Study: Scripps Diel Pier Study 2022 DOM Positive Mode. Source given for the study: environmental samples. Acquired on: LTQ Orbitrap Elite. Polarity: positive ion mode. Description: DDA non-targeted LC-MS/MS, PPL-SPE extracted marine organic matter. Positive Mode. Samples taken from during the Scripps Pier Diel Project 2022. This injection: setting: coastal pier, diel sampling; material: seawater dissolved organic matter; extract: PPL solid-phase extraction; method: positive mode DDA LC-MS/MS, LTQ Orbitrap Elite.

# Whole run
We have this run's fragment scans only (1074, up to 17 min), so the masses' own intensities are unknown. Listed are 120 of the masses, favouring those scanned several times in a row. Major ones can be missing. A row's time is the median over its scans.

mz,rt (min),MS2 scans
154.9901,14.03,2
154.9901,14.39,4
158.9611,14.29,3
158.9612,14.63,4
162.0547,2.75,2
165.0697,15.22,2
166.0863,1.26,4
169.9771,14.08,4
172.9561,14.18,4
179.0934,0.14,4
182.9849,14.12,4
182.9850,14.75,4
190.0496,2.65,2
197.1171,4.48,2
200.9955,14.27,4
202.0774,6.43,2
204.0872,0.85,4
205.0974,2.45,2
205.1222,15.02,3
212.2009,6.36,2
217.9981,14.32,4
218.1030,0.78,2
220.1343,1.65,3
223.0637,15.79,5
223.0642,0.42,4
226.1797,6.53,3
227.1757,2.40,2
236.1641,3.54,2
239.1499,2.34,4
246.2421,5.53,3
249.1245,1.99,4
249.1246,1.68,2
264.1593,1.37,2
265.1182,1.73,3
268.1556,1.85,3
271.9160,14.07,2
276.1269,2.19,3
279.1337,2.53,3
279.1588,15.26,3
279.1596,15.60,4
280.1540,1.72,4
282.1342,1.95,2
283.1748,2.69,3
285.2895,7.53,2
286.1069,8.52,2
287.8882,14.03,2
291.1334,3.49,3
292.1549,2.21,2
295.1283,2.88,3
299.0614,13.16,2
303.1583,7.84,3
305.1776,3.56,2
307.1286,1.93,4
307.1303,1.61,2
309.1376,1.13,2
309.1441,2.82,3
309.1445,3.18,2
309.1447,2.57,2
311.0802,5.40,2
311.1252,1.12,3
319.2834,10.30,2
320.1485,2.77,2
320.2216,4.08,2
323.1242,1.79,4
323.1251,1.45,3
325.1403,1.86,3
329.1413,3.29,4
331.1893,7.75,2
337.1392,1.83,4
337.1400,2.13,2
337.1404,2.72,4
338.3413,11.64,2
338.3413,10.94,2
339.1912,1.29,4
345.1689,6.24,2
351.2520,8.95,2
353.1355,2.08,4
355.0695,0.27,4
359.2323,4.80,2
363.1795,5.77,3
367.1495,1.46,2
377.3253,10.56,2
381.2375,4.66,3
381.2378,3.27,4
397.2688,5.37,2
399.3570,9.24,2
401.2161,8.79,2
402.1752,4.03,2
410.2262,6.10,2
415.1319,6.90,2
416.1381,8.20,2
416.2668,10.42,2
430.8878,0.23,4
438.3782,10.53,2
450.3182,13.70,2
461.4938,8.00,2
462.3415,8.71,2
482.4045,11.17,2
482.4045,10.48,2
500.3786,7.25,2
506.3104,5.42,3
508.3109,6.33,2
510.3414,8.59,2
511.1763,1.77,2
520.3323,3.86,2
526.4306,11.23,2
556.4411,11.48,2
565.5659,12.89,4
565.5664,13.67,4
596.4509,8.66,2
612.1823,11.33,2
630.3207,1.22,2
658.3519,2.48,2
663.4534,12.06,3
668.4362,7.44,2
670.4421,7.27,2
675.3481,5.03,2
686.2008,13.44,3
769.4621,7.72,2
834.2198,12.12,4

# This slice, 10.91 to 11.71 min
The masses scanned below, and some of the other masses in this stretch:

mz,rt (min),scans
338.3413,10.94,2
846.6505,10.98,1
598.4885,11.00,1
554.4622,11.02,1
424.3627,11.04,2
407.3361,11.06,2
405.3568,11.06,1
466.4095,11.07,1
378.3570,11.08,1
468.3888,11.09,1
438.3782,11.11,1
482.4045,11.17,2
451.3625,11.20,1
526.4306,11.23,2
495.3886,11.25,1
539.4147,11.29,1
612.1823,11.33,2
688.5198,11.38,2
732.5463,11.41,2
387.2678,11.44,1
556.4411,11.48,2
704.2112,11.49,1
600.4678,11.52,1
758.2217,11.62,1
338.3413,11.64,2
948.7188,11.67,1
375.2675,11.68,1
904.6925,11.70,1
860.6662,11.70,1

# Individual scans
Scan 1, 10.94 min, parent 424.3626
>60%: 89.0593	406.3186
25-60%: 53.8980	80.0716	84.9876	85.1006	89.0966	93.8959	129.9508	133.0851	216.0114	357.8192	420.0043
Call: Tentatively Laureth-5, CCCCCCCCCCCCOCCOCCOCCOCCOCCO or a related isomer (C22H46O6, [M+NH4]+).

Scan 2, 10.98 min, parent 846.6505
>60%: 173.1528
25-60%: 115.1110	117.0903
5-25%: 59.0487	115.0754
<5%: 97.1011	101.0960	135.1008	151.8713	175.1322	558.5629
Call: Ion C43H92NO14+, likely [M+NH4]+ of C43H88O14; structure open. (p = 0.82).
Fragment ions:
59.0487 C3H7O+
97.1011 C7H13+
101.0960 C6H13O+
115.0754 C6H11O2+
115.1110 C7H15O+
117.0903 C6H13O2+
135.1008 C6H15O3+
173.1528 C10H21O2+
Possible structures for C43H88O14 [M+NH4]+ (probability):
CCCCOCC(C)OCC(C)OCC(C)OCC(C)OCC(C)OCC(C)OCC(C)OCC(C)OCC(C)OCC(C)OCC(C)OCC(C)OCC(C)O (in silico) 0.17
CCCCOC(C)COC(C)COC(C)COC(C)COC(C)COC(C)COC(C)COC(C)COC(C)COC(C)COC(C)COC(C)COC(C)CO 0.09
something else 0.74

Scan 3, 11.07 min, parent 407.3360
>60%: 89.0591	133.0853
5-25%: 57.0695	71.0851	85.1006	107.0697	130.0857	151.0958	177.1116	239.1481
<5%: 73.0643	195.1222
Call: Appears at about the same time as scan 1, and the two masses fit one molecule, C22H46O6, as [M+NH4]+ there and [M+H]+ here. [M+H]+, C22H46O6, CCCCCCCCCCCCOCCOCCOCCOCCOCCO, Laureth-5 [level 2] Chain isomers are possible.
Fragment ions:
57.0695 C4H9+
71.0851 C5H11+
73.0643 C4H9O+
85.1006 C6H13+
151.0958 C6H15O4+
195.1222 C8H19O5+
239.1481 C10H23O6+

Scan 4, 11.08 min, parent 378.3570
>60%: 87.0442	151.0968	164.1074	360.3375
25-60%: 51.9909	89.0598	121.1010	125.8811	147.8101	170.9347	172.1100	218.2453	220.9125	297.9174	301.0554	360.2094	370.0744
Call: Ion formula probably C21H48NO4+. This ion alone may not settle the call.

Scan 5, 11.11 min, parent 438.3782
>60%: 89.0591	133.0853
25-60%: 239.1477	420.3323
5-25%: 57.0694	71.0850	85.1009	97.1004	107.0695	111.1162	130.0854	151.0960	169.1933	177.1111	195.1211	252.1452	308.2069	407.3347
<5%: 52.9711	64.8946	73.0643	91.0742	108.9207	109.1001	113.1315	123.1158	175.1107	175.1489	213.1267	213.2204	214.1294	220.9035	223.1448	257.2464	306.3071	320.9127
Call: Ion C23H52NO6+, likely [M+NH4]+ of C23H48O6; structure open. (p = 0.75).
Fragment ions:
57.0694 C4H9+
71.0850 C5H11+
85.1009 C6H13+
97.1004 C7H13+
107.0695 C4H11O3+
111.1162 C8H15+
151.0960 C6H15O4+
169.1933 C12H25+
195.1211 C8H19O5+
239.1477 C10H23O6+
407.3347 C22H47O6+ (CH5N lost)
Possible structures for C23H48O6 [M+NH4]+ (probability):
2-[2-[2-[2-(2-tridecoxyethoxy)ethoxy]ethoxy]ethoxy]ethanol, CCCCCCCCCCCCCOCCOCCOCCOCCOCCO 0.38
CCCCCCCCC(CCCC)OCCOCCOCCOCCOCCO 0.04
CCCCCCCC(CCCCC)OCCOCCOCCOCCOCCO 0.03
something else 0.55

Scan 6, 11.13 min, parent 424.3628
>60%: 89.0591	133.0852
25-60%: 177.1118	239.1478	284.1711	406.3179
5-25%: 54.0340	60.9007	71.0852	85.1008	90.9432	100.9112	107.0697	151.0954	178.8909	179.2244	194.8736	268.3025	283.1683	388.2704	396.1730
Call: Appears at about the same time as scan 3, and together they fit one molecule, C22H46O6, as [M+H]+ there and [M+NH4]+ here. [M+NH4]+ of C22H46O6; probably Laureth-5, CCCCCCCCCCCCOCCOCCOCCOCCOCCO or a near isomer. (p = 0.77). Class: Organooxygen compounds.
Fragment ions:
71.0852 C5H11+
85.1008 C6H13+
107.0697 C4H11O3+
151.0954 C6H15O4+
239.1478 C10H23O6+

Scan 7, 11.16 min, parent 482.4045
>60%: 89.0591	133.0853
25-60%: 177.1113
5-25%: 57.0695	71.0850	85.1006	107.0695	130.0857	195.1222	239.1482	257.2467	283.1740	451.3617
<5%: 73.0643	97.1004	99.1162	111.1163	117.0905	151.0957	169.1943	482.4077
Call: Ion C25H56NO7+, likely [M+NH4]+ of C25H52O7; structure open. (p = 0.86).
Fragment ions:
57.0695 C4H9+
71.0850 C5H11+
85.1006 C6H13+
99.1162 C7H15+
107.0695 C4H11O3+
111.1163 C8H15+
117.0905 C6H13O2+
151.0957 C6H15O4+
169.1943 C12H25+
195.1222 C8H19O5+
239.1482 C10H23O6+
257.2467 C16H33O2+
283.1740 C12H27O7+
451.3617 C24H51O7+ (CH5N lost)
482.4077 C25H56NO7+ precursor
Possible structures for C25H52O7 [M+NH4]+ (probability):
CCCCCCCCCCCCCOCCOCCOCCOCCOCCOCCO 0.14
CCCCCCCCCCCC(C)OCCOCCOCCOCCOCCOCCO (in silico) 0.08
something else 0.78

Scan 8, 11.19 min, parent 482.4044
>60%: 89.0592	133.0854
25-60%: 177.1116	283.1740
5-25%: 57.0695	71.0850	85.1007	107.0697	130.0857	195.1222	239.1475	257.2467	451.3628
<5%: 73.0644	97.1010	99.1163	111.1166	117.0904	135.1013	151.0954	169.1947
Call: Ion C25H56NO7+, likely [M+NH4]+ of C25H52O7; structure open. (p = 0.87).
Fragment ions:
57.0695 C4H9+
71.0850 C5H11+
85.1007 C6H13+
97.1010 C7H13+
99.1163 C7H15+
107.0697 C4H11O3+
111.1166 C8H15+
117.0904 C6H13O2+
151.0954 C6H15O4+
195.1222 C8H19O5+
239.1475 C10H23O6+
257.2467 C16H33O2+
283.1740 C12H27O7+
451.3628 C24H51O7+ (CH5N lost)
Possible structures for C25H52O7 [M+NH4]+ (probability):
CCCCCCCCCCCCCOCCOCCOCCOCCOCCOCCO 0.15
CCCCCCCCCCCC(C)OCCOCCOCCOCCOCCOCCO (in silico) 0.08
something else 0.77

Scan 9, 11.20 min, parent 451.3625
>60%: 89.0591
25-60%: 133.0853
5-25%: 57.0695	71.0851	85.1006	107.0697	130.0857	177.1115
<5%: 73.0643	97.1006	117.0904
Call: Tentatively Hexaethylene glycol monododecyl ether, CCCCCCCCCCCCOCCOCCOCCOCCOCCOCCO or a related isomer (C24H50O7, [M+H]+). (p = 0.55). Class: Organooxygen compounds.
Fragment ions:
57.0695 C4H9+
71.0851 C5H11+
73.0643 C4H9O+
85.1006 C6H13+
107.0697 C4H11O3+

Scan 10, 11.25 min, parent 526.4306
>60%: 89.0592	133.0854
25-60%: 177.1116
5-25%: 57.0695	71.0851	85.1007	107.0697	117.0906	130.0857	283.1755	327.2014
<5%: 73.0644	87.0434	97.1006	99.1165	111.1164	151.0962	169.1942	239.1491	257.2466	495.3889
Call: Tentatively CCCCCCCCCCCCCOCCOCCOCCOCCOCCOCCOCCO or a related isomer (C27H56O8, [M+NH4]+). (p = 0.52). Class: Organooxygen compounds.
Fragment ions:
57.0695 C4H9+
71.0851 C5H11+
73.0644 C4H9O+
85.1007 C6H13+
97.1006 C7H13+
99.1165 C7H15+
107.0697 C4H11O3+
117.0906 C6H13O2+
169.1942 C12H25+
257.2466 C16H33O2+
327.2014 C14H31O8+
Possible structures for C27H56O8 [M+NH4]+ (probability):
CCCCCCCCCCCCCOCCOCCOCCOCCOCCOCCOCCO 0.39
CC(C)CCCCCCCCCCOCCOCCOCCOCCOCCOCCOCCO 0.04
something else 0.57

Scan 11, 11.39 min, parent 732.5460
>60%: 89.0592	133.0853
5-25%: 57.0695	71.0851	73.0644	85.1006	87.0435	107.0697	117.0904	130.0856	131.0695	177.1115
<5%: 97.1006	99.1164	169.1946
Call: Tentatively CCCCCCCCCCCCOCCOCCOCCOCCOCCOCCOCCOCCOCCOCCOCCOCCO or a related isomer (C36H74O13, [M+NH4]+). (p = 0.53).
Fragment ions:
57.0695 C4H9+
71.0851 C5H11+
73.0644 C4H9O+
85.1006 C6H13+
87.0435 C4H7O2+
89.0592 C4H9O2+
99.1164 C7H15+
107.0697 C4H11O3+
117.0904 C6H13O2+
131.0695 C6H11O3+
133.0853 C6H13O3+
177.1115 C8H17O4+
Possible structures for C36H74O13 [M+NH4]+ (probability):
CCCCCCCCCCCCOCCOCCOCCOCCOCCOCCOCCOCCOCCOCCOCCOCCO 0.41
something else 0.59

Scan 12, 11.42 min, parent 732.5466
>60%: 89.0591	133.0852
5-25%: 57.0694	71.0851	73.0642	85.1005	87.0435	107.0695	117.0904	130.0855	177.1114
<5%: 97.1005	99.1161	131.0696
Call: Tentatively CCCCCCCCCCCCOCCOCCOCCOCCOCCOCCOCCOCCOCCOCCOCCOCCO or a related isomer (C36H74O13, [M+NH4]+). (p = 0.53).
Fragment ions:
57.0694 C4H9+
71.0851 C5H11+
73.0642 C4H9O+
85.1005 C6H13+
87.0435 C4H7O2+
89.0591 C4H9O2+
97.1005 C7H13+
107.0695 C4H11O3+
117.0904 C6H13O2+
131.0696 C6H11O3+
133.0852 C6H13O3+
177.1114 C8H17O4+
Possible structures for C36H74O13 [M+NH4]+ (probability):
CCCCCCCCCCCCOCCOCCOCCOCCOCCOCCOCCOCCOCCOCCOCCOCCO 0.41
something else 0.59

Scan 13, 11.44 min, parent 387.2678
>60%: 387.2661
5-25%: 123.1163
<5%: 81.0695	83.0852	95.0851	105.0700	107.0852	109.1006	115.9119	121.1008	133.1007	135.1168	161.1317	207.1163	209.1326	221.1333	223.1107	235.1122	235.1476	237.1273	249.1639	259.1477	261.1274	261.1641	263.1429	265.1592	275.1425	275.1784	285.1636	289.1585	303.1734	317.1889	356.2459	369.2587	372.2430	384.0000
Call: The ion is best explained as C28H35O+.
Fragment ions:
81.0695 C6H9+
83.0852 C6H11+
95.0851 C7H11+
105.0700 C8H9+
107.0852 C8H11+
109.1006 C8H13+
121.1008 C9H13+
123.1163 C9H15+
133.1007 C10H13+
135.1168 C10H15+
161.1317 C12H17+
207.1163 C16H15+
209.1326 C16H17+
223.1107 C16H15O+
235.1476 C18H19+
237.1273 C17H17O+
259.1477 C20H19+
261.1274 C19H17O+
263.1429 C19H19O+
275.1425 C20H19O+
275.1784 C21H23+
285.1636 C22H21+
289.1585 C21H21O+ (C7H14 lost)
303.1734 C22H23O+ (C6H12 lost)
317.1889 C23H25O+ (C5H10 lost)
372.2430 C27H32O+•
387.2661 C28H35O+ precursor

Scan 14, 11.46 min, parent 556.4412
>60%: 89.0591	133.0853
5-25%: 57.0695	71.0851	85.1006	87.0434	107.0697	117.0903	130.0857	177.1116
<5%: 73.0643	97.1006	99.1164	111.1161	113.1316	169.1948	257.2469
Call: The ion is C28H62NO9+. (p = 1.00).
Fragment ions:
57.0695 C4H9+
71.0851 C5H11+
73.0643 C4H9O+
85.1006 C6H13+
87.0434 C4H7O2+
89.0591 C4H9O2+
97.1006 C7H13+
107.0697 C4H11O3+
117.0903 C6H13O2+
133.0853 C6H13O3+
177.1116 C8H17O4+
257.2469 C16H33O2+

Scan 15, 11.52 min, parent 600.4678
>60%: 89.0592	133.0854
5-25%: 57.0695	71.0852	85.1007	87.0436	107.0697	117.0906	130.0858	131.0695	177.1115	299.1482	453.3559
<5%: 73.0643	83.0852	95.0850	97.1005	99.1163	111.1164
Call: The ion is C30H66NO10+. (p = 1.00).
Fragment ions:
57.0695 C4H9+
71.0852 C5H11+
73.0643 C4H9O+
85.1007 C6H13+
87.0436 C4H7O2+
89.0592 C4H9O2+
107.0697 C4H11O3+
117.0906 C6H13O2+
131.0695 C6H11O3+
133.0854 C6H13O3+
177.1115 C8H17O4+
299.1482 C15H23O6+
453.3559 C27H49O5+

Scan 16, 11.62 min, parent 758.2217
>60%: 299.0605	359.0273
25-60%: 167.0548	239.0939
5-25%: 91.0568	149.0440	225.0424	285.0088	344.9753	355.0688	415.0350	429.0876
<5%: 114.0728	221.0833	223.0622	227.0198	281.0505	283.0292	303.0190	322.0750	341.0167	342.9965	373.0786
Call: Likely siloxane background ion. (p = 0.95)

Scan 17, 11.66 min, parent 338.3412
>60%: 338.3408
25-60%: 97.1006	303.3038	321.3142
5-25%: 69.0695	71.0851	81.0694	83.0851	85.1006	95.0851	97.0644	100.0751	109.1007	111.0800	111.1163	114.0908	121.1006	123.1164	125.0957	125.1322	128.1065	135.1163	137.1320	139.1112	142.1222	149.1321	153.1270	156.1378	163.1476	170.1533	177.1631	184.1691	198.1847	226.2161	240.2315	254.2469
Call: Ion C22H44NO+, likely [M+H]+ of C22H43NO; structure open. (p = 0.99). Class: Fatty Acyls.
Fragment ions:
69.0695 C5H9+
71.0851 C5H11+
81.0694 C6H9+
83.0851 C6H11+
85.1006 C6H13+
95.0851 C7H11+
97.0644 C6H9O+
97.1006 C7H13+
100.0751 C5H10NO+
109.1007 C8H13+
111.0800 C7H11O+
111.1163 C8H15+
114.0908 C6H12NO+
121.1006 C9H13+
123.1164 C9H15+
125.0957 C8H13O+
125.1322 C9H17+
128.1065 C7H14NO+
135.1163 C10H15+
137.1320 C10H17+
139.1112 C9H15O+
142.1222 C8H16NO+
149.1321 C11H17+
153.1270 C10H17O+
156.1378 C9H18NO+
163.1476 C12H19+
170.1533 C10H20NO+
177.1631 C13H21+
184.1691 C11H22NO+
198.1847 C12H24NO+
226.2161 C14H28NO+
240.2315 C15H30NO+ (C7H14 lost)
254.2469 C16H32NO+ (C6H12 lost)
303.3038 C22H39+ (H2O + NH3 lost)
321.3142 C22H41O+ (NH3 lost)
338.3408 C22H44NO+ precursor

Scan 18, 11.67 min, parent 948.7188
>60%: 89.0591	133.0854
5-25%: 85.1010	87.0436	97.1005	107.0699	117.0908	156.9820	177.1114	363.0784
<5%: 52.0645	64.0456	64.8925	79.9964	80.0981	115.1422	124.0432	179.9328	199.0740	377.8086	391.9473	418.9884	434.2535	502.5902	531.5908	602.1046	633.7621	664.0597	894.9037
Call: Ion C48H102NO16+, likely [M+NH4]+ of C48H98O16; structure open. (p = 0.85).
Fragment ions:
85.1010 C6H13+
87.0436 C4H7O2+
89.0591 C4H9O2+
97.1005 C7H13+
107.0699 C4H11O3+
117.0908 C6H13O2+
133.0854 C6H13O3+
177.1114 C8H17O4+
434.2535 C24H36NO6+
Possible structures for C48H98O16 [M+NH4]+ (probability):
CCCCCCCCCCCCCCCCCCOCCOCCOCCOCCOCCOCCOCCOCCOCCOCCOCCOCCOCCOCCOCCO 0.48
something else 0.52

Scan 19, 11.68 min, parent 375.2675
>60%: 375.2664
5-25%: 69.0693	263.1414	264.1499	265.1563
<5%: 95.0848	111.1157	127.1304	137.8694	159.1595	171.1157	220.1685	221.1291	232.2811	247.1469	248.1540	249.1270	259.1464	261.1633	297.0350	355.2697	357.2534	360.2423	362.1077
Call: Ion formula probably C27H35O+. (p = 0.58).
Fragment ions:
69.0693 C5H9+
95.0848 C7H11+
111.1157 C8H15+
171.1157 C13H15+
247.1469 C19H19+
249.1270 C18H17O+
259.1464 C20H19+
261.1633 C20H21+
263.1414 C19H19O+
264.1499 C19H20O+•
360.2423 C26H32O+•
375.2664 C27H35O+ precursor

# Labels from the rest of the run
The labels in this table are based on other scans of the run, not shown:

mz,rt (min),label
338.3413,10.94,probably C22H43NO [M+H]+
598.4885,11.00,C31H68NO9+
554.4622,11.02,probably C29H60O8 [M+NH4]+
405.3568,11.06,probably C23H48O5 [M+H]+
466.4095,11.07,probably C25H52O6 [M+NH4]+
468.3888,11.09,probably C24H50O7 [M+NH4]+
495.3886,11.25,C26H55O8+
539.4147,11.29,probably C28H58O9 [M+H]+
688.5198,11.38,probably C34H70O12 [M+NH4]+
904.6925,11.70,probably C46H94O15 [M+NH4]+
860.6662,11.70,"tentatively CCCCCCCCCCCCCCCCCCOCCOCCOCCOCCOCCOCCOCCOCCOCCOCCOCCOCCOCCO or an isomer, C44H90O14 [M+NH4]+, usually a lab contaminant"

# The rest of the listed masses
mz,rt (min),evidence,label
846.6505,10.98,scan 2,probably C43H88O14 [M+NH4]+
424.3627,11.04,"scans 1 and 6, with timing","probably [M+NH4]+ of the molecule that gives 407.3361 (putatively Laureth-5 or an isomer), usually a lab contaminant"
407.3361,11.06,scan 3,"putatively Laureth-5 or an isomer, C22H46O6 [M+H]+, usually a lab contaminant"
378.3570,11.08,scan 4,tentatively C21H48NO4+
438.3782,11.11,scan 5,probably C23H48O6 [M+NH4]+
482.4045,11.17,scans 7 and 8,probably C25H52O7 [M+NH4]+
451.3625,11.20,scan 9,"tentatively Hexaethylene glycol monododecyl ether or an isomer, C24H50O7 [M+H]+, usually a lab contaminant"
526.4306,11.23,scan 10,"tentatively CCCCCCCCCCCCCOCCOCCOCCOCCOCCOCCOCCO or an isomer, C27H56O8 [M+NH4]+, usually a lab contaminant"
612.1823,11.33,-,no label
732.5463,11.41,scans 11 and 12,"tentatively CCCCCCCCCCCCOCCOCCOCCOCCOCCOCCOCCOCCOCCOCCOCCOCCO or an isomer, C36H74O13 [M+NH4]+, usually a lab contaminant"
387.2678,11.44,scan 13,C28H35O+
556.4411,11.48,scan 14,C28H62NO9+
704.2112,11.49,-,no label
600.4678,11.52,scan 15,C30H66NO10+
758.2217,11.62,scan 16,probably a siloxane background ion
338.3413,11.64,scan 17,probably C22H43NO [M+H]+
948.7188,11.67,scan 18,probably C48H98O16 [M+NH4]+
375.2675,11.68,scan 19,tentatively C27H35O+

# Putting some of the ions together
- At 11.06 min, 2 masses probably come from one molecule, putatively Laureth-5 or an isomer (C22H46O6), usually a lab contaminant: 407.3361 [M+H]+ and 424.3627 [M+NH4]+.